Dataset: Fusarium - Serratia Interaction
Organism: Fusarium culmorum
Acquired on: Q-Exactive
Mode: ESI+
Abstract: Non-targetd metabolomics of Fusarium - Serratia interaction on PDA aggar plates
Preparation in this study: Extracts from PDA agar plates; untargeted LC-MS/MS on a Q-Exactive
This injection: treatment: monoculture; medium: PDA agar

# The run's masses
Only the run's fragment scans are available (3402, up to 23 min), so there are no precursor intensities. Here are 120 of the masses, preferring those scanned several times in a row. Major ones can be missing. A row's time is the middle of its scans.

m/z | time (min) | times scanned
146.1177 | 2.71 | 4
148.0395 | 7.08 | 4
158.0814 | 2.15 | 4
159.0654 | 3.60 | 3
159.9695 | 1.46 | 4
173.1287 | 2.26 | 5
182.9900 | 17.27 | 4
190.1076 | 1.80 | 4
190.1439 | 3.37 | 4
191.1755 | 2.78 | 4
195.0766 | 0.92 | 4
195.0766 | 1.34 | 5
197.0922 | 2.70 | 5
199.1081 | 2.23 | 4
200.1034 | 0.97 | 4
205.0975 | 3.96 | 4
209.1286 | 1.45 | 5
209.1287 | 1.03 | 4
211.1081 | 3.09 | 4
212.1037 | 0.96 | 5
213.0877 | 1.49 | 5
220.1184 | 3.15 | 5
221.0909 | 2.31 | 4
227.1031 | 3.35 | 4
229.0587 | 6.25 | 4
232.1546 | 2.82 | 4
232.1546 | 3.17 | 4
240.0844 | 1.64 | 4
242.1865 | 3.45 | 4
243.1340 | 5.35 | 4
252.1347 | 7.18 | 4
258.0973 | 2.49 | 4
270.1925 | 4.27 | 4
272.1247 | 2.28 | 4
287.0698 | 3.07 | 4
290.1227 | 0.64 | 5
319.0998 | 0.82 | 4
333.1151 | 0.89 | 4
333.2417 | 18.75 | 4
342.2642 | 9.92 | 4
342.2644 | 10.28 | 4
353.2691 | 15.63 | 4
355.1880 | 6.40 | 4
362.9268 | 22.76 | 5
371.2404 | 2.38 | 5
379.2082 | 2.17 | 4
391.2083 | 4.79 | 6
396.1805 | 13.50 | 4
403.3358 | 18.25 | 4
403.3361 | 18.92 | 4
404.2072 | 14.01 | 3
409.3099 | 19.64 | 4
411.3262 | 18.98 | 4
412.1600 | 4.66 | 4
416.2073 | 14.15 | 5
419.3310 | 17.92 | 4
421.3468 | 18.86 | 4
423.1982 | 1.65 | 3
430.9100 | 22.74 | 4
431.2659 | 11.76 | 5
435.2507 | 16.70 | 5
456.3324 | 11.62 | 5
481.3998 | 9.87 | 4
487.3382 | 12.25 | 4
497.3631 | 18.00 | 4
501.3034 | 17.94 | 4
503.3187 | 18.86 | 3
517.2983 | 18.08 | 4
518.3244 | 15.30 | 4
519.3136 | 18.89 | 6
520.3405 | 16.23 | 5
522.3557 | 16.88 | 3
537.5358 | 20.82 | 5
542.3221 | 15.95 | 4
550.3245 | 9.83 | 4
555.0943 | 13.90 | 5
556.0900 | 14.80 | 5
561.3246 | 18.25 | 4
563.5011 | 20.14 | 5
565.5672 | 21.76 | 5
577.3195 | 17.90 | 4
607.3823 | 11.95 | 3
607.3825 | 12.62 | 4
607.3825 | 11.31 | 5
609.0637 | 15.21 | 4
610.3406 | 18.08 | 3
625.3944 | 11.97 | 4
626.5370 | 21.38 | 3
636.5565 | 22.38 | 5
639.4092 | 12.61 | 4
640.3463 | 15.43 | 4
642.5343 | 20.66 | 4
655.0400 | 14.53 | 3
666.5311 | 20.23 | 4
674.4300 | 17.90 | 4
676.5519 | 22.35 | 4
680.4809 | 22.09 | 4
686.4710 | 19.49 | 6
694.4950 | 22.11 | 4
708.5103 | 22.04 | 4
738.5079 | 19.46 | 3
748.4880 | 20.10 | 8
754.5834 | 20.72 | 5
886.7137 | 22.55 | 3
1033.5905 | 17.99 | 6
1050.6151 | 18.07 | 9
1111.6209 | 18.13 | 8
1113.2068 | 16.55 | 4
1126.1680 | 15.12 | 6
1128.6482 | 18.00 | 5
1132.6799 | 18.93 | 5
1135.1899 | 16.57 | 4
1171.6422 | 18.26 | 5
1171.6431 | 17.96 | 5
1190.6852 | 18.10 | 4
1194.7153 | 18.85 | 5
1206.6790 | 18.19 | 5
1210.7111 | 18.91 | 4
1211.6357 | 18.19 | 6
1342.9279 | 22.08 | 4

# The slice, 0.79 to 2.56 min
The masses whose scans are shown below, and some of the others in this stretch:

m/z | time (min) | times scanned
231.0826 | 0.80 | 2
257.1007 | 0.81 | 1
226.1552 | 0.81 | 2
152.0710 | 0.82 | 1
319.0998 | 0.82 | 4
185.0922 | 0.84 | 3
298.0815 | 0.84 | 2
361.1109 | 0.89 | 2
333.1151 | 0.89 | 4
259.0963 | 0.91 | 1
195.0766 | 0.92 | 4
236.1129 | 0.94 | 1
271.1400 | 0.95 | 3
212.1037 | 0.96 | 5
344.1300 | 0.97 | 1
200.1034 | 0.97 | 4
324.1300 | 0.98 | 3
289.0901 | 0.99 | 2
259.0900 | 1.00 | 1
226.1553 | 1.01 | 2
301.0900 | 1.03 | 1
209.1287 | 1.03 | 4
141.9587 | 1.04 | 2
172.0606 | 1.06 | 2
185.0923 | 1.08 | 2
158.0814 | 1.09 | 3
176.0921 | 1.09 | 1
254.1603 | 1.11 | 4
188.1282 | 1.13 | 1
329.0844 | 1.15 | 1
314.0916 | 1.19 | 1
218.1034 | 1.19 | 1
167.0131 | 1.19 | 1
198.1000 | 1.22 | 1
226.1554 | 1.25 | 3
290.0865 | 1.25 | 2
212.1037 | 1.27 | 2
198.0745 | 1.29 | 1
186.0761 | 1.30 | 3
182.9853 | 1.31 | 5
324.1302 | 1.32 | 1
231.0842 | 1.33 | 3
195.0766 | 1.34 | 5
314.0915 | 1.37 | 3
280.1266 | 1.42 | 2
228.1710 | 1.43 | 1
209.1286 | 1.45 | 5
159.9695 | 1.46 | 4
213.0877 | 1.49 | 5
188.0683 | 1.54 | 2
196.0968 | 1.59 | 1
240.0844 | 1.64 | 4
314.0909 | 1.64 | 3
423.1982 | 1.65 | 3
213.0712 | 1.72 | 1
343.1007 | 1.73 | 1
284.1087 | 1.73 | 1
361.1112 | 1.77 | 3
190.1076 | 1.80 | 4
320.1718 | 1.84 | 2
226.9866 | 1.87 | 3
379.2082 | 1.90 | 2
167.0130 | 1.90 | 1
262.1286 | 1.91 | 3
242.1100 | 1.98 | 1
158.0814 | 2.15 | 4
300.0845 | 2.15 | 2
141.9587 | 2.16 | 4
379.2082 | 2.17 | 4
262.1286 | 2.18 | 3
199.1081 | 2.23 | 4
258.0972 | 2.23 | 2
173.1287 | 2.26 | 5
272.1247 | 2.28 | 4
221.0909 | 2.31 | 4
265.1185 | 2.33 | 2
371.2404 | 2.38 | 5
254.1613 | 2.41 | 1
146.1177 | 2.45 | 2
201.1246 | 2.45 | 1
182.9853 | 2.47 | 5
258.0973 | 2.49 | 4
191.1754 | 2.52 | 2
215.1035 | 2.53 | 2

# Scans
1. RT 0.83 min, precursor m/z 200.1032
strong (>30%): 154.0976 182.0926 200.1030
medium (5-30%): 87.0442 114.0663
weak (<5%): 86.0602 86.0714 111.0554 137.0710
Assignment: Ion formula C8H14N3O3+; adduct and structure open. Confidence 1.00. Likely class: Carboxylic acids and derivatives.
Peaks:
  200.1030: C8H14N3O3+ (precursor)
  182.0926: C8H12N3O2+ (H2O lost)
  154.0976: C7H12N3O+ (CH2O2 lost)
  137.0710: C7H9N2O+ (CH5NO2 lost)
  114.0663: C4H8N3O+ (C4H6O2 lost)
  87.0442: C4H7O2+ (C4H7N3O lost)
  86.0602: C4H8NO+ (C4H6N2O2 lost)

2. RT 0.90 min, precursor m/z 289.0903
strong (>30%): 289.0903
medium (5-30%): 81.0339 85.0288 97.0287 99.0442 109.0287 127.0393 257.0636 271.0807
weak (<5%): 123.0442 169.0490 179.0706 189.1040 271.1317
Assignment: Mass differences fit H2O to 271.0807, CH4O to 257.0636. By mass alone: 127.0393 C6H7O3+, 109.0287 C6H5O2+, 97.0287 C5H5O2+, 85.0288 C4H5O2+, 81.0339 C5H5O+.

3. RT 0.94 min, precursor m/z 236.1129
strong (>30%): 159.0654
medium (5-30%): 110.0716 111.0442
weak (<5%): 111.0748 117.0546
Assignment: Tentatively triacetin, CC(=O)OCC(COC(C)=O)OC(C)=O (C9H14O6, [M+NH4]+). Confidence 0.54.
Peaks:
  159.0654: C7H11O4+ (C2H7NO2 lost)
  111.0442: C6H7O2+
Structure candidates for C9H14O6 [M+NH4]+, most likely first:
  0.54 triacetin, CC(=O)OCC(COC(C)=O)OC(C)=O
  0.04 [2-acetyloxy-2-(2-oxopropoxy)ethyl] acetate, CC(=O)COC(COC(C)=O)OC(C)=O
  0.04 1,1-diacetyloxypropan-2-yl acetate, CC(=O)OC(C)C(OC(C)=O)OC(C)=O
  0.38 not listed

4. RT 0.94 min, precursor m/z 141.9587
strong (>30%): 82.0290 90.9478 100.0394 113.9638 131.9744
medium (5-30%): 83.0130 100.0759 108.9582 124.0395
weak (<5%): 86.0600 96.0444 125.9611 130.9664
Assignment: Probably not a sample metabolite as such: iron adduct ion, FeC3H4NO2+. Confidence 0.97.

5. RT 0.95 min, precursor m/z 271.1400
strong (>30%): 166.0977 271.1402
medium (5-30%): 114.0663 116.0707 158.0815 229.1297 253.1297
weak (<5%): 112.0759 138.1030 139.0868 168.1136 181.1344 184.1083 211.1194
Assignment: Likely formula C11H18N4O4 ([M+H]+, ion C11H19N4O4+). Confidence 0.95. Likely class: Carboxylic acids and derivatives.
Peaks:
  271.1402: C11H19N4O4+ (precursor)
  253.1297: C11H17N4O3+ (H2O lost)
  229.1297: C9H17N4O3+ (C2H2O lost)
  211.1194: C9H15N4O2+ (C2H4O2 lost)
  184.1083: C8H14N3O2+ (C3H5NO2 lost)
  181.1344: C10H17N2O+ (CH2N2O3 lost)
  168.1136: C8H14N3O+ (C3H5NO3 lost)
  166.0977: C8H12N3O+ (C3H7NO3 lost)
  158.0815: C7H12NO3+ (C4H7N3O lost)
  139.0868: C7H11N2O+ (C4H8N2O3 lost)
  138.1030: C7H12N3+ (C4H7NO4 lost)
  116.0707: C5H10NO2+ (C6H9N3O2 lost)
  114.0663: C4H8N3O+ (C7H11NO3 lost)
  112.0759: C6H10NO+ (C5H9N3O3 lost)
Structure candidates for C11H18N4O4 [M+H]+, most likely first:
  0.20 CC(=O)NC(CCCN=C1NC(=O)C(C)N1)C(=O)O (in silico)
  0.80 not listed

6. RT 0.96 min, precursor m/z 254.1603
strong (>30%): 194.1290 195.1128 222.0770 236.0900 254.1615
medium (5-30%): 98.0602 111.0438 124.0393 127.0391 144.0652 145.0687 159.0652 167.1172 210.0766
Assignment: No confident match or formula.

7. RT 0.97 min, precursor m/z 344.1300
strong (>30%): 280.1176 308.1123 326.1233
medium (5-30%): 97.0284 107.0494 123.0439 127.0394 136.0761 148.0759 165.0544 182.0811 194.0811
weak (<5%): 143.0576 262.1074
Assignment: By mass alone: 136.0761 C8H10NO+, 127.0394 C6H7O3+, 107.0494 C7H7O+. Possible markers: 136.0761 (tyrosine immonium).

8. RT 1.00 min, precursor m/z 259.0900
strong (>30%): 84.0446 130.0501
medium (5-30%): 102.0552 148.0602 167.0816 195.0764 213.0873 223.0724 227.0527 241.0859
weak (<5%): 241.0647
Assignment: Tentative composition C10H15N2O6+. Confidence 0.62.
Peaks:
  223.0724: C10H11N2O4+ (2 H2O lost)
  213.0873: C9H13N2O4+ (CH2O2 lost)
  195.0764: C9H11N2O3+ (CH2O2 + H2O lost)
  167.0816: C8H11N2O2+ (C2H4O4 lost)
  148.0602: C5H10NO4+ (C5H5NO2 lost)
  130.0501: C5H8NO3+ (C5H7NO3 lost)
  102.0552: C4H8NO2+ (C6H7NO4 lost)
  84.0446: C4H6NO+ (C6H9NO5 lost)
Structure candidates, most likely first:
  0.18 .gamma.-Glutamyl-L-glutamic Acid, NC(CCC(=O)NC(CCC(=O)O)C(=O)O)C(=O)O as [M+H-H2O]+
  0.12 O=C(O)CCC1N=C(O)C(CCC(=O)O)N=C1O as [M+H]+
  0.07 PyroGlu-Glu, O=C(O)CCC(NC(=O)C1CCC(=O)N1)C(=O)O as [M+H]+
  0.63 not listed

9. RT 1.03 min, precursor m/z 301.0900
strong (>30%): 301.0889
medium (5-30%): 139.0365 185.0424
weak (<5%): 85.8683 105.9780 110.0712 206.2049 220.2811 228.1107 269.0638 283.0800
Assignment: Likely formula C11H18O8 ([M+Na]+, ion C11H18NaO8+). Confidence 0.76.
Peaks:
  301.0889: C11H18NaO8+ (precursor)
  283.0800: C11H16NaO7+ (H2O lost)
  269.0638: C10H14NaO7+ (CH4O lost)
  185.0424: C6H10NaO5+ (C5H8O3 lost)
  139.0365: C5H8NaO3+ (C6H10O5 lost)

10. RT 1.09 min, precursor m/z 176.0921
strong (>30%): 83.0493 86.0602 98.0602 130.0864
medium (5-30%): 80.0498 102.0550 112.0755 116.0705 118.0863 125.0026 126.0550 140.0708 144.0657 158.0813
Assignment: Likely formula C7H13NO4 ([M+H]+, ion C7H14NO4+). Confidence 0.86.
Peaks:
  158.0813: C7H12NO3+ (H2O lost)
  144.0657: C6H10NO3+ (CH4O lost)
  140.0708: C7H10NO2+ (2 H2O lost)
  130.0864: C6H12NO2+ (CH2O2 lost)
  126.0550: C6H8NO2+
  118.0863: C5H12NO2+ (C2H2O2 lost)
  116.0705: C5H10NO2+ (C2H4O2 lost)
  112.0755: C6H10NO+ (CH2O2 + H2O lost)
  102.0550: C4H8NO2+ (C3H6O2 lost)
  98.0602: C5H8NO+ (C2H6O3 lost)
  86.0602: C4H8NO+ (C3H6O3 lost)
  83.0493: C5H7O+ (C2H7NO3 lost)
  80.0498: C5H6N+

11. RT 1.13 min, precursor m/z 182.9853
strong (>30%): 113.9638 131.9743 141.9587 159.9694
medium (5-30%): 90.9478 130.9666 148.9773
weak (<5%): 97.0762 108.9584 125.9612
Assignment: Reads as inorganic or metal-containing ion. Confidence 0.80.

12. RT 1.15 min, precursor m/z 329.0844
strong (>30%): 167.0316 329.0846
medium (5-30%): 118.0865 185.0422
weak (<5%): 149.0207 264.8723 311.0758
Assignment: Likely formula C12H18O9 ([M+Na]+, ion C12H18NaO9+). Confidence 0.97.
Peaks:
  329.0846: C12H18NaO9+ (precursor)
  185.0422: C6H10NaO5+ (C6H8O4 lost)
  167.0316: C6H8NaO4+ (C6H10O5 lost)
Structure candidates for C12H18O9 [M+Na]+, most likely first:
  0.10 Penicitriketo, CC(=O)C1(O)C=C(OC2OC(CO)C(O)C(O)C2O)CO1
  0.03 CC1OC(CO)=C(OC2OC(CO)C(O)C(O)C2O)C1=O
  0.03 CC1=C(OC2OC(CO)C(O)C(O)C2O)C(=O)C(O)CO1 (in silico)
  0.84 not listed

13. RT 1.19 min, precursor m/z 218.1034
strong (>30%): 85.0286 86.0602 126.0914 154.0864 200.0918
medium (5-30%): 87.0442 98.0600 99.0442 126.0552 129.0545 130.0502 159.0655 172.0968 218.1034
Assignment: Likely formula C9H15NO5 ([M+H]+, ion C9H16NO5+). A better scan would help confirm this. Confidence 0.75.
Peaks:
  218.1034: C9H16NO5+ (precursor)
  200.0918: C9H14NO4+ (H2O lost)
  172.0968: C8H14NO3+ (CH2O2 lost)
  159.0655: C7H11O4+ (C2H5NO lost)
  154.0864: C8H12NO2+ (CH2O2 + H2O lost)
  130.0502: C5H8NO3+ (C4H8O2 lost)
  129.0545: C6H9O3+ (C3H7NO2 lost)
  126.0914: C7H12NO+ (C2H4O4 lost)
  126.0552: C6H8NO2+ (C3H8O3 lost)
  99.0442: C5H7O2+ (C4H9NO3 lost)
  98.0600: C5H8NO+ (C4H8O4 lost)
  87.0442: C4H7O2+ (C5H9NO3 lost)
  86.0602: C4H8NO+ (C5H8O4 lost)
  85.0286: C4H5O2+ (C5H11NO3 lost)

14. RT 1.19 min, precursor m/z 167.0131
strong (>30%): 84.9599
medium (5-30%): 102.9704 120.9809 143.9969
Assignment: Reads as inorganic or metal-containing ion. Confidence 0.80.

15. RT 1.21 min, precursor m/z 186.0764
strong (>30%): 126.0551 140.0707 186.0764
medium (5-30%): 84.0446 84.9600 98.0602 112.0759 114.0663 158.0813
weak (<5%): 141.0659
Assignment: Ion formula C8H12NO4+; adduct and structure open. Confidence 1.00.
Peaks:
  186.0764: C8H12NO4+ (precursor)
  158.0813: C7H12NO3+ (CO lost)
  140.0707: C7H10NO2+ (CH2O2 lost)
  126.0551: C6H8NO2+ (C2H4O2 lost)
  112.0759: C6H10NO+ (C2H2O3 lost)
  98.0602: C5H8NO+ (C3H4O3 lost)
  84.0446: C4H6NO+ (C4H6O3 lost)
Structure candidates for C8H13NO5 [M+H-H2O]+, most likely first:
  0.32 2-(2-oxopropylamino)pentanedioic acid, CC(=O)CNC(CCC(=O)O)C(=O)O
  0.68 not listed

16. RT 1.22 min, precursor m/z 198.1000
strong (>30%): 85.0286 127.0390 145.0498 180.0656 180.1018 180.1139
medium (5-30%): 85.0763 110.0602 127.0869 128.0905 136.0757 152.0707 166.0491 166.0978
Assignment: By mass alone: 127.0869 C6H11N2O+, 85.0763 C4H9N2+.

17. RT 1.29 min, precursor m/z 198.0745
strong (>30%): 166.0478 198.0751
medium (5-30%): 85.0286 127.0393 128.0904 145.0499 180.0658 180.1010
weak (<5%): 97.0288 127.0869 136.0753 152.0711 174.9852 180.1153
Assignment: Mass differences fit CH4O to 166.0478. By mass alone: 127.0393 C6H7O3+, 97.0288 C5H5O2+, 85.0286 C4H5O2+.

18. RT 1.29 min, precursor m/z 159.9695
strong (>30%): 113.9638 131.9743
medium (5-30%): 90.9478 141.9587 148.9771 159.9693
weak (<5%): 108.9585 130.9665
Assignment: Reads as inorganic or metal-containing ion. Confidence 0.80.

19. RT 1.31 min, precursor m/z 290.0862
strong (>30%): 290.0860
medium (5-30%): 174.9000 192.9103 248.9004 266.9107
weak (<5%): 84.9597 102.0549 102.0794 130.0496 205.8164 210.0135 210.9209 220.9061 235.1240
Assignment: Tentative composition C11H16NO8+. A better scan would help confirm this.

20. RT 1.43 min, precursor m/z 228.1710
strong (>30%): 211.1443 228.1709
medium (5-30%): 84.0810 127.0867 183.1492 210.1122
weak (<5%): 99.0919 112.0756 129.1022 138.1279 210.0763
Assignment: Likely formula C11H21N3O2 ([M+H]+, ion C11H22N3O2+). Confidence 0.91.
Peaks:
  228.1709: C11H22N3O2+ (precursor)
  211.1443: C11H19N2O2+ (NH3 lost)
  183.1492: C10H19N2O+ (CH3NO lost)
  127.0867: C6H11N2O+ (C5H11NO lost)
  99.0919: C5H11N2+ (C6H11NO2 lost)
  84.0810: C5H10N+ (C6H12N2O2 lost)
Structure candidates for C11H21N3O2 [M+H]+, most likely first:
  0.18 3-(4-aminobutyl)-6-propan-2-ylpiperazine-2,5-dione, CC(C)C1NC(=O)C(CCCCN)NC1=O (in silico)
  0.82 not listed

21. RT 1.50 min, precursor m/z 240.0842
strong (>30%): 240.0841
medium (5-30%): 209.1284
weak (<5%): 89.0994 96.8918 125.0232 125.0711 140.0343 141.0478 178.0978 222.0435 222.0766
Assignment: Tentative composition C9H15NNaO5+. Possibly formed in the source.

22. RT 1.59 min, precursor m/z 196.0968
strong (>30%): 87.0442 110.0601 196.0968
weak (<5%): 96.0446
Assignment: Ion formula C10H14NO3+; adduct and structure open. Confidence 1.00.
Peaks:
  196.0968: C10H14NO3+ (precursor)
  110.0601: C6H8NO+ (C4H6O2 lost)
  87.0442: C4H7O2+ (C6H7NO lost)

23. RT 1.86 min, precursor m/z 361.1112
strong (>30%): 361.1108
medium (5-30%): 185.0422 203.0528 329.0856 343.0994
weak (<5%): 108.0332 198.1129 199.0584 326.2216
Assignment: Likely formula C13H22O10 ([M+Na]+, ion C13H22NaO10+). Confidence 0.97.
Peaks:
  361.1108: C13H22NaO10+ (precursor)
  343.0994: C13H20NaO9+ (H2O lost)
  329.0856: C12H18NaO9+ (CH4O lost)
  203.0528: C6H12NaO6+ (C7H10O4 lost)
  199.0584: C7H12NaO5+ (C6H10O5 lost)
  185.0422: C6H10NaO5+ (C7H12O5 lost)

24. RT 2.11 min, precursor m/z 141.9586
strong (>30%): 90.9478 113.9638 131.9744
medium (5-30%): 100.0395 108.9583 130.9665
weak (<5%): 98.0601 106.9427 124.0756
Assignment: Reads as inorganic or metal-containing ion. Confidence 0.80.

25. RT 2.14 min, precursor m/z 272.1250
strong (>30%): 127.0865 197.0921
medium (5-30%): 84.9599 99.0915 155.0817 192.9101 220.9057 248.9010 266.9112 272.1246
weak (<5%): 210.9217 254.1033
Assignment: Likely formula C11H17N3O5 ([M+H]+, ion C11H18N3O5+). Confidence 0.95. Likely class: Carboxylic acids and derivatives.
Peaks:
  272.1246: C11H18N3O5+ (precursor)
  197.0921: C9H13N2O3+ (C2H5NO2 lost)
  155.0817: C7H11N2O2+ (C4H7NO3 lost)
  127.0865: C6H11N2O+ (C5H7NO4 lost)
  99.0915: C5H11N2+ (C6H7NO5 lost)

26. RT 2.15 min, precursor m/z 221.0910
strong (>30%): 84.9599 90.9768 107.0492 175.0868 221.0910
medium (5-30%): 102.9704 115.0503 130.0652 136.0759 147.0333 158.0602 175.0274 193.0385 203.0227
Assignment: Tentative composition C9H14N2NaO3+. Another ion of the same compound would help confirm this.

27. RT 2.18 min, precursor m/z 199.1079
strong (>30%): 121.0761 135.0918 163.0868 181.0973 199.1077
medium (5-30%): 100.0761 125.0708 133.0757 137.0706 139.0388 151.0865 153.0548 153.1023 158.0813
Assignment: Likely formula C9H14N2O3 ([M+H]+, ion C9H15N2O3+). Confidence 0.98.
Peaks:
  199.1077: C9H15N2O3+ (precursor)
  181.0973: C9H13N2O2+ (H2O lost)
  163.0868: C9H11N2O+ (2 H2O lost)
  158.0813: C7H12NO3+ (C2H3N lost)
  153.1023: C8H13N2O+ (CH2O2 lost)
  153.0548: C8H9O3+ (CH6N2 lost)
  151.0865: C8H11N2O+ (CH4O2 lost)
  139.0388: C7H7O3+ (C2H8N2 lost)
  137.0706: C7H9N2O+ (C2H6O2 lost)
  135.0918: C8H11N2+ (CH2O2 + H2O lost)
  133.0757: C8H9N2+
  125.0708: C6H9N2O+ (C3H6O2 lost)
  121.0761: C7H9N2+ (C2H6O3 lost)
  100.0761: C5H10NO+ (C4H5NO2 lost)
Structure candidates for C9H14N2O3 [M+H]+, most likely first:
  0.26 2-Methyl-3-(2',3',4'-trihydroxybutyl)pyrazine, Cc1nccnc1CC(O)C(O)CO
  0.22 4-(6-methylpyrazin-2-yl)butane-1,2,3-triol, Cc1cncc(CC(O)C(O)CO)n1
  0.52 not listed

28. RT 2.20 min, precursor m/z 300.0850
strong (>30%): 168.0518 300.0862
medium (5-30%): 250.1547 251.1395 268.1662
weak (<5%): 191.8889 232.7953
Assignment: Ion formula C11H19KNO6+; adduct and structure open. Another ion of the same compound would help confirm this.

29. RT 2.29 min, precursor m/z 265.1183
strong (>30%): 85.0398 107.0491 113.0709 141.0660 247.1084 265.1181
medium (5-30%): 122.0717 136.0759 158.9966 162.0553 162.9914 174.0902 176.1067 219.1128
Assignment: [M+H]+ of C13H16N2O4; a weak lead is CC(O)C1NC(=O)C(Cc2ccc(O)cc2)NC1=O or something close to it. Confidence 0.51.
Peaks:
  265.1181: C13H17N2O4+ (precursor)
  247.1084: C13H15N2O3+ (H2O lost)
  219.1128: C12H15N2O2+ (CH2O2 lost)
  176.1067: C11H14NO+ (C2H3NO3 lost)
  162.0553: C9H8NO2+ (C4H9NO2 lost)
  141.0660: C6H9N2O2+ (C7H8O2 lost)
  136.0759: C8H10NO+ (C5H7NO3 lost)
  113.0709: C5H9N2O+ (C8H8O3 lost)
  107.0491: C7H7O+ (C6H10N2O3 lost)
  85.0398: C3H5N2O+ (C10H12O3 lost)
Structure candidates for C13H16N2O4 [M+H]+, most likely first:
  0.41 CC(O)C1NC(=O)C(Cc2ccc(O)cc2)NC1=O
  0.59 not listed

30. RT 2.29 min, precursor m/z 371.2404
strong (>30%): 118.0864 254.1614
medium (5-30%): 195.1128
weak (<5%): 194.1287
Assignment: By mass alone: 118.0864 C5H12NO2+.

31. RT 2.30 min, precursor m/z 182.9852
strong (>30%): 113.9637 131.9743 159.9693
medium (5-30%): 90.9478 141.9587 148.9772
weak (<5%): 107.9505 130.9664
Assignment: Reads as inorganic or metal-containing ion. Confidence 0.80.

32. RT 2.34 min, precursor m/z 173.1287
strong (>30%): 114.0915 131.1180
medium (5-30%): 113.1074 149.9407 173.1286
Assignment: Likely N-(4-acetamidobutyl)acetamide, CC(=O)NCCCCNC(C)=O (C8H16N2O2, [M+H]+). Confidence 0.77.
Peaks:
  173.1286: C8H17N2O2+ (precursor)
  131.1180: C6H15N2O+ (C2H2O lost)
  114.0915: C6H12NO+ (C2H5NO lost)
  113.1074: C6H13N2+ (C2H4O2 lost)
Structure candidates for C8H16N2O2 [M+H]+, most likely first:
  0.77 N-(4-acetamidobutyl)acetamide, CC(=O)NCCCCNC(C)=O
  0.23 not listed

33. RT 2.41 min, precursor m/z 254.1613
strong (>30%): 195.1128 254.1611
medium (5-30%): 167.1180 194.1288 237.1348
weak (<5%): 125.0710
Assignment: Ion formula C11H20N5O2+; adduct and structure open. Confidence 1.00. Likely class: Carboxylic acids and derivatives.
Peaks:
  254.1611: C11H20N5O2+ (precursor)
  237.1348: C11H17N4O2+ (NH3 lost)
  195.1128: C10H15N2O2+ (CH5N3 lost)
  194.1288: C10H16N3O+ (CH4N2O lost)
  167.1180: C9H15N2O+ (C2H5N3O lost)

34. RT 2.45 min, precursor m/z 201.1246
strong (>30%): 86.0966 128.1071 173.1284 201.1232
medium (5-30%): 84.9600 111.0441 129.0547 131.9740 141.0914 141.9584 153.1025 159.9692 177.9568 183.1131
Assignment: Likely formula C9H16N2O3 ([M+H]+, ion C9H17N2O3+). Confidence 0.89.
Peaks:
  201.1232: C9H17N2O3+ (precursor)
  183.1131: C9H15N2O2+ (H2O lost)
  173.1284: C8H17N2O2+ (CO lost)
  153.1025: C8H13N2O+ (CH4O2 lost)
  141.0914: C8H13O2+ (CH4N2O lost)
  129.0547: C6H9O3+ (C3H8N2 lost)
  128.1071: C7H14NO+ (C2H3NO2 lost)
  111.0441: C6H7O2+ (C3H10N2O lost)
  86.0966: C5H12N+ (C4H5NO3 lost)

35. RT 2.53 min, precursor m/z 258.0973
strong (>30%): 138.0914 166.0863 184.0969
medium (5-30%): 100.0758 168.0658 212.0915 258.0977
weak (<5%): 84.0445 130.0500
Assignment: Likely formula C11H15NO6 ([M+H]+, ion C11H16NO6+). Confidence 0.89. Likely class: Carboxylic acids and derivatives.
Peaks:
  258.0977: C11H16NO6+ (precursor)
  212.0915: C10H14NO4+ (CH2O2 lost)
  184.0969: C9H14NO3+ (C2H2O3 lost)
  168.0658: C8H10NO3+ (C3H6O3 lost)
  166.0863: C9H12NO2+ (C2H4O4 lost)
  138.0914: C8H12NO+ (C3H4O5 lost)
  130.0500: C5H8NO3+ (C6H8O3 lost)
  100.0758: C5H10NO+ (C6H6O5 lost)
Structure candidates for C11H15NO6 [M+H]+, most likely first:
  0.12 2-(3,4-dimethyl-2,5-dioxopyrrolidin-1-yl)pentanedioic acid, CC1C(=O)N(C(CCC(=O)O)C(=O)O)C(=O)C1C
  0.10 2-(4-methyl-2,6-dioxopiperidin-1-yl)pentanedioic acid, CC1CC(=O)N(C(CCC(=O)O)C(=O)O)C(=O)C1
  0.06 O=C(O)C(=O)CCCCN1C(=O)CCC1C(=O)O (in silico)
  0.72 not listed

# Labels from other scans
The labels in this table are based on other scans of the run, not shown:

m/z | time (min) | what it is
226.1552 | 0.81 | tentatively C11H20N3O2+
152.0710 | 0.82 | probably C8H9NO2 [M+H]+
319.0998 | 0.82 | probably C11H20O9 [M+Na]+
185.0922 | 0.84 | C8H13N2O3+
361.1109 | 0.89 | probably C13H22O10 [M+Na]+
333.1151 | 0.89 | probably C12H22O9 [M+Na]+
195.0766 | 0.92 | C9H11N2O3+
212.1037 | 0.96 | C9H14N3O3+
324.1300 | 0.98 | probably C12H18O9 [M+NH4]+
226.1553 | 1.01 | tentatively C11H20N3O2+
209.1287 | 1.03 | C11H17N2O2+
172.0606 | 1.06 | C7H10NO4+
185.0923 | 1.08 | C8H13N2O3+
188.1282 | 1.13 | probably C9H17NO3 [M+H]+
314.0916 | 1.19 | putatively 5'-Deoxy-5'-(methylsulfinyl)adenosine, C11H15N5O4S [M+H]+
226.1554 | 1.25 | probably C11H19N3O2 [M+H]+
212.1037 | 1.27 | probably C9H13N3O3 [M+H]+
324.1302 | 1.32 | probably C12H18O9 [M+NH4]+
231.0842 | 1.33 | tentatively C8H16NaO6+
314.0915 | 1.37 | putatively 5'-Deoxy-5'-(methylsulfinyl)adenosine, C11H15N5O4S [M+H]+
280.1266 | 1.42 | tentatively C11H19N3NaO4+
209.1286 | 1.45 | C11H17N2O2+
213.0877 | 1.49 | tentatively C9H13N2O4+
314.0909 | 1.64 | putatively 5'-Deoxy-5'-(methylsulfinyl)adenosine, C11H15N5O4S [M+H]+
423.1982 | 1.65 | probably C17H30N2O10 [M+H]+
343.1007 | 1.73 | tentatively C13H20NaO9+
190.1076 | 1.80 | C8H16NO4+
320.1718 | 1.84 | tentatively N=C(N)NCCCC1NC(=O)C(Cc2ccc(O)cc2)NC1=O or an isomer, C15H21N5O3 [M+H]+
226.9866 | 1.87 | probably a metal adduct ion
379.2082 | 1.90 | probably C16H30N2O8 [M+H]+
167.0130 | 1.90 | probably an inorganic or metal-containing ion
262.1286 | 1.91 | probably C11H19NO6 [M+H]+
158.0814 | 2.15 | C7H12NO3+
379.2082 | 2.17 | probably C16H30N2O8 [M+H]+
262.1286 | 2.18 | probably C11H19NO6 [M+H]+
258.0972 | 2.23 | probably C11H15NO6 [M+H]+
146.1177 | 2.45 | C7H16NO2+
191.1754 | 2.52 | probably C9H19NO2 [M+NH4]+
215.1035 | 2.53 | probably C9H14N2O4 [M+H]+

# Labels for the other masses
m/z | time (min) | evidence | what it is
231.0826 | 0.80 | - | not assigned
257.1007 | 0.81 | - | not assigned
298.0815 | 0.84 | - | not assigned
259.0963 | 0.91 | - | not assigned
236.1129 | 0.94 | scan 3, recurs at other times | tentatively triacetin, C9H14O6 [M+NH4]+ (perhaps background, or a peak's tail)
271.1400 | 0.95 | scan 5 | probably C11H18N4O4 [M+H]+
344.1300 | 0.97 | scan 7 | not assigned
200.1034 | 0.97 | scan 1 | C8H14N3O3+
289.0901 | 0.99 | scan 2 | not assigned
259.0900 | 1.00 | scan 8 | tentatively C10H15N2O6+
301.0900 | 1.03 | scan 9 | probably C11H18O8 [M+Na]+
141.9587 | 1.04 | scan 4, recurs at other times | probably an iron adduct ion (perhaps background, or a peak's tail)
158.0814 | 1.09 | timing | probably [M+H-H2O]+ of the molecule that gives 176.0921 (C7H13NO4)
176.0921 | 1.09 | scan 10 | probably C7H13NO4 [M+H]+
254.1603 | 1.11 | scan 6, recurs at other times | not assigned (perhaps background, or a peak's tail)
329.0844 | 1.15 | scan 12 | probably C12H18O9 [M+Na]+
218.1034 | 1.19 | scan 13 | probably C9H15NO5 [M+H]+
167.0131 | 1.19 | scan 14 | probably an inorganic or metal-containing ion
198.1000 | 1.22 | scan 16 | not assigned
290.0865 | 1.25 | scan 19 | tentatively C11H16NO8+
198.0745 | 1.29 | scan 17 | not assigned
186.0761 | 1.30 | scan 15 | C8H12NO4+
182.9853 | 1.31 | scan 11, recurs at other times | probably an inorganic or metal-containing ion (perhaps background, or a peak's tail)
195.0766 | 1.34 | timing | probably [M+H-NH3]+ of the molecule that gives 212.1037 (C9H13N3O3)
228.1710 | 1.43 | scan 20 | probably C11H21N3O2 [M+H]+
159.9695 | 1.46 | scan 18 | probably an inorganic or metal-containing ion
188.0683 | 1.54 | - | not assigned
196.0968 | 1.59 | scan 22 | C10H14NO3+
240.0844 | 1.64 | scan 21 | tentatively C9H15NNaO5+
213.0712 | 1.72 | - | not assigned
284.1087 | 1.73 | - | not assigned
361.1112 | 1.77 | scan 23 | probably C13H22O10 [M+Na]+
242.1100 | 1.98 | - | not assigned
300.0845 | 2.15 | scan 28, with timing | probably [M+K]+ of the molecule that gives 262.1286 (C11H19NO6)
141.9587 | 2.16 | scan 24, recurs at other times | probably an inorganic or metal-containing ion (perhaps background, or a peak's tail)
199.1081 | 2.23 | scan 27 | probably C9H14N2O3 [M+H]+
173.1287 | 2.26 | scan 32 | likely N-(4-acetamidobutyl)acetamide, C8H16N2O2 [M+H]+
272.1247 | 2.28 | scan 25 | probably C11H17N3O5 [M+H]+
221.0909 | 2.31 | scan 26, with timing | probably [M+Na]+ of the molecule that gives 199.1081 (C9H14N2O3)
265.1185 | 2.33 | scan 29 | tentatively CC(O)C1NC(=O)C(Cc2ccc(O)cc2)NC1=O or an isomer, C13H16N2O4 [M+H]+
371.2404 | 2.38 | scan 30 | not assigned
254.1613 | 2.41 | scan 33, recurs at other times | C11H20N5O2+ (perhaps background, or a peak's tail)
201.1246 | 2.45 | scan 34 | probably C9H16N2O3 [M+H]+
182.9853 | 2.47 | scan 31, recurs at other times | probably an inorganic or metal-containing ion (perhaps background, or a peak's tail)
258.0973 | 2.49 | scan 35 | probably C11H15NO6 [M+H]+

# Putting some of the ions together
- At 1.09 min, 2 masses probably come from one molecule, C7H13NO4: 176.0921 [M+H]+ and 158.0814 [M+H-H2O]+.
- At 1.27 min, 2 masses probably come from one molecule, C9H13N3O3: 212.1037 [M+H]+ and 195.0766 [M+H-NH3]+.
- At 2.18 min, 2 masses probably come from one molecule, C11H19NO6: 262.1286 [M+H]+ and 300.0845 [M+K]+.
- At 2.23 min, 2 masses probably come from one molecule, C9H14N2O3: 199.1081 [M+H]+ and 221.0909 [M+Na]+.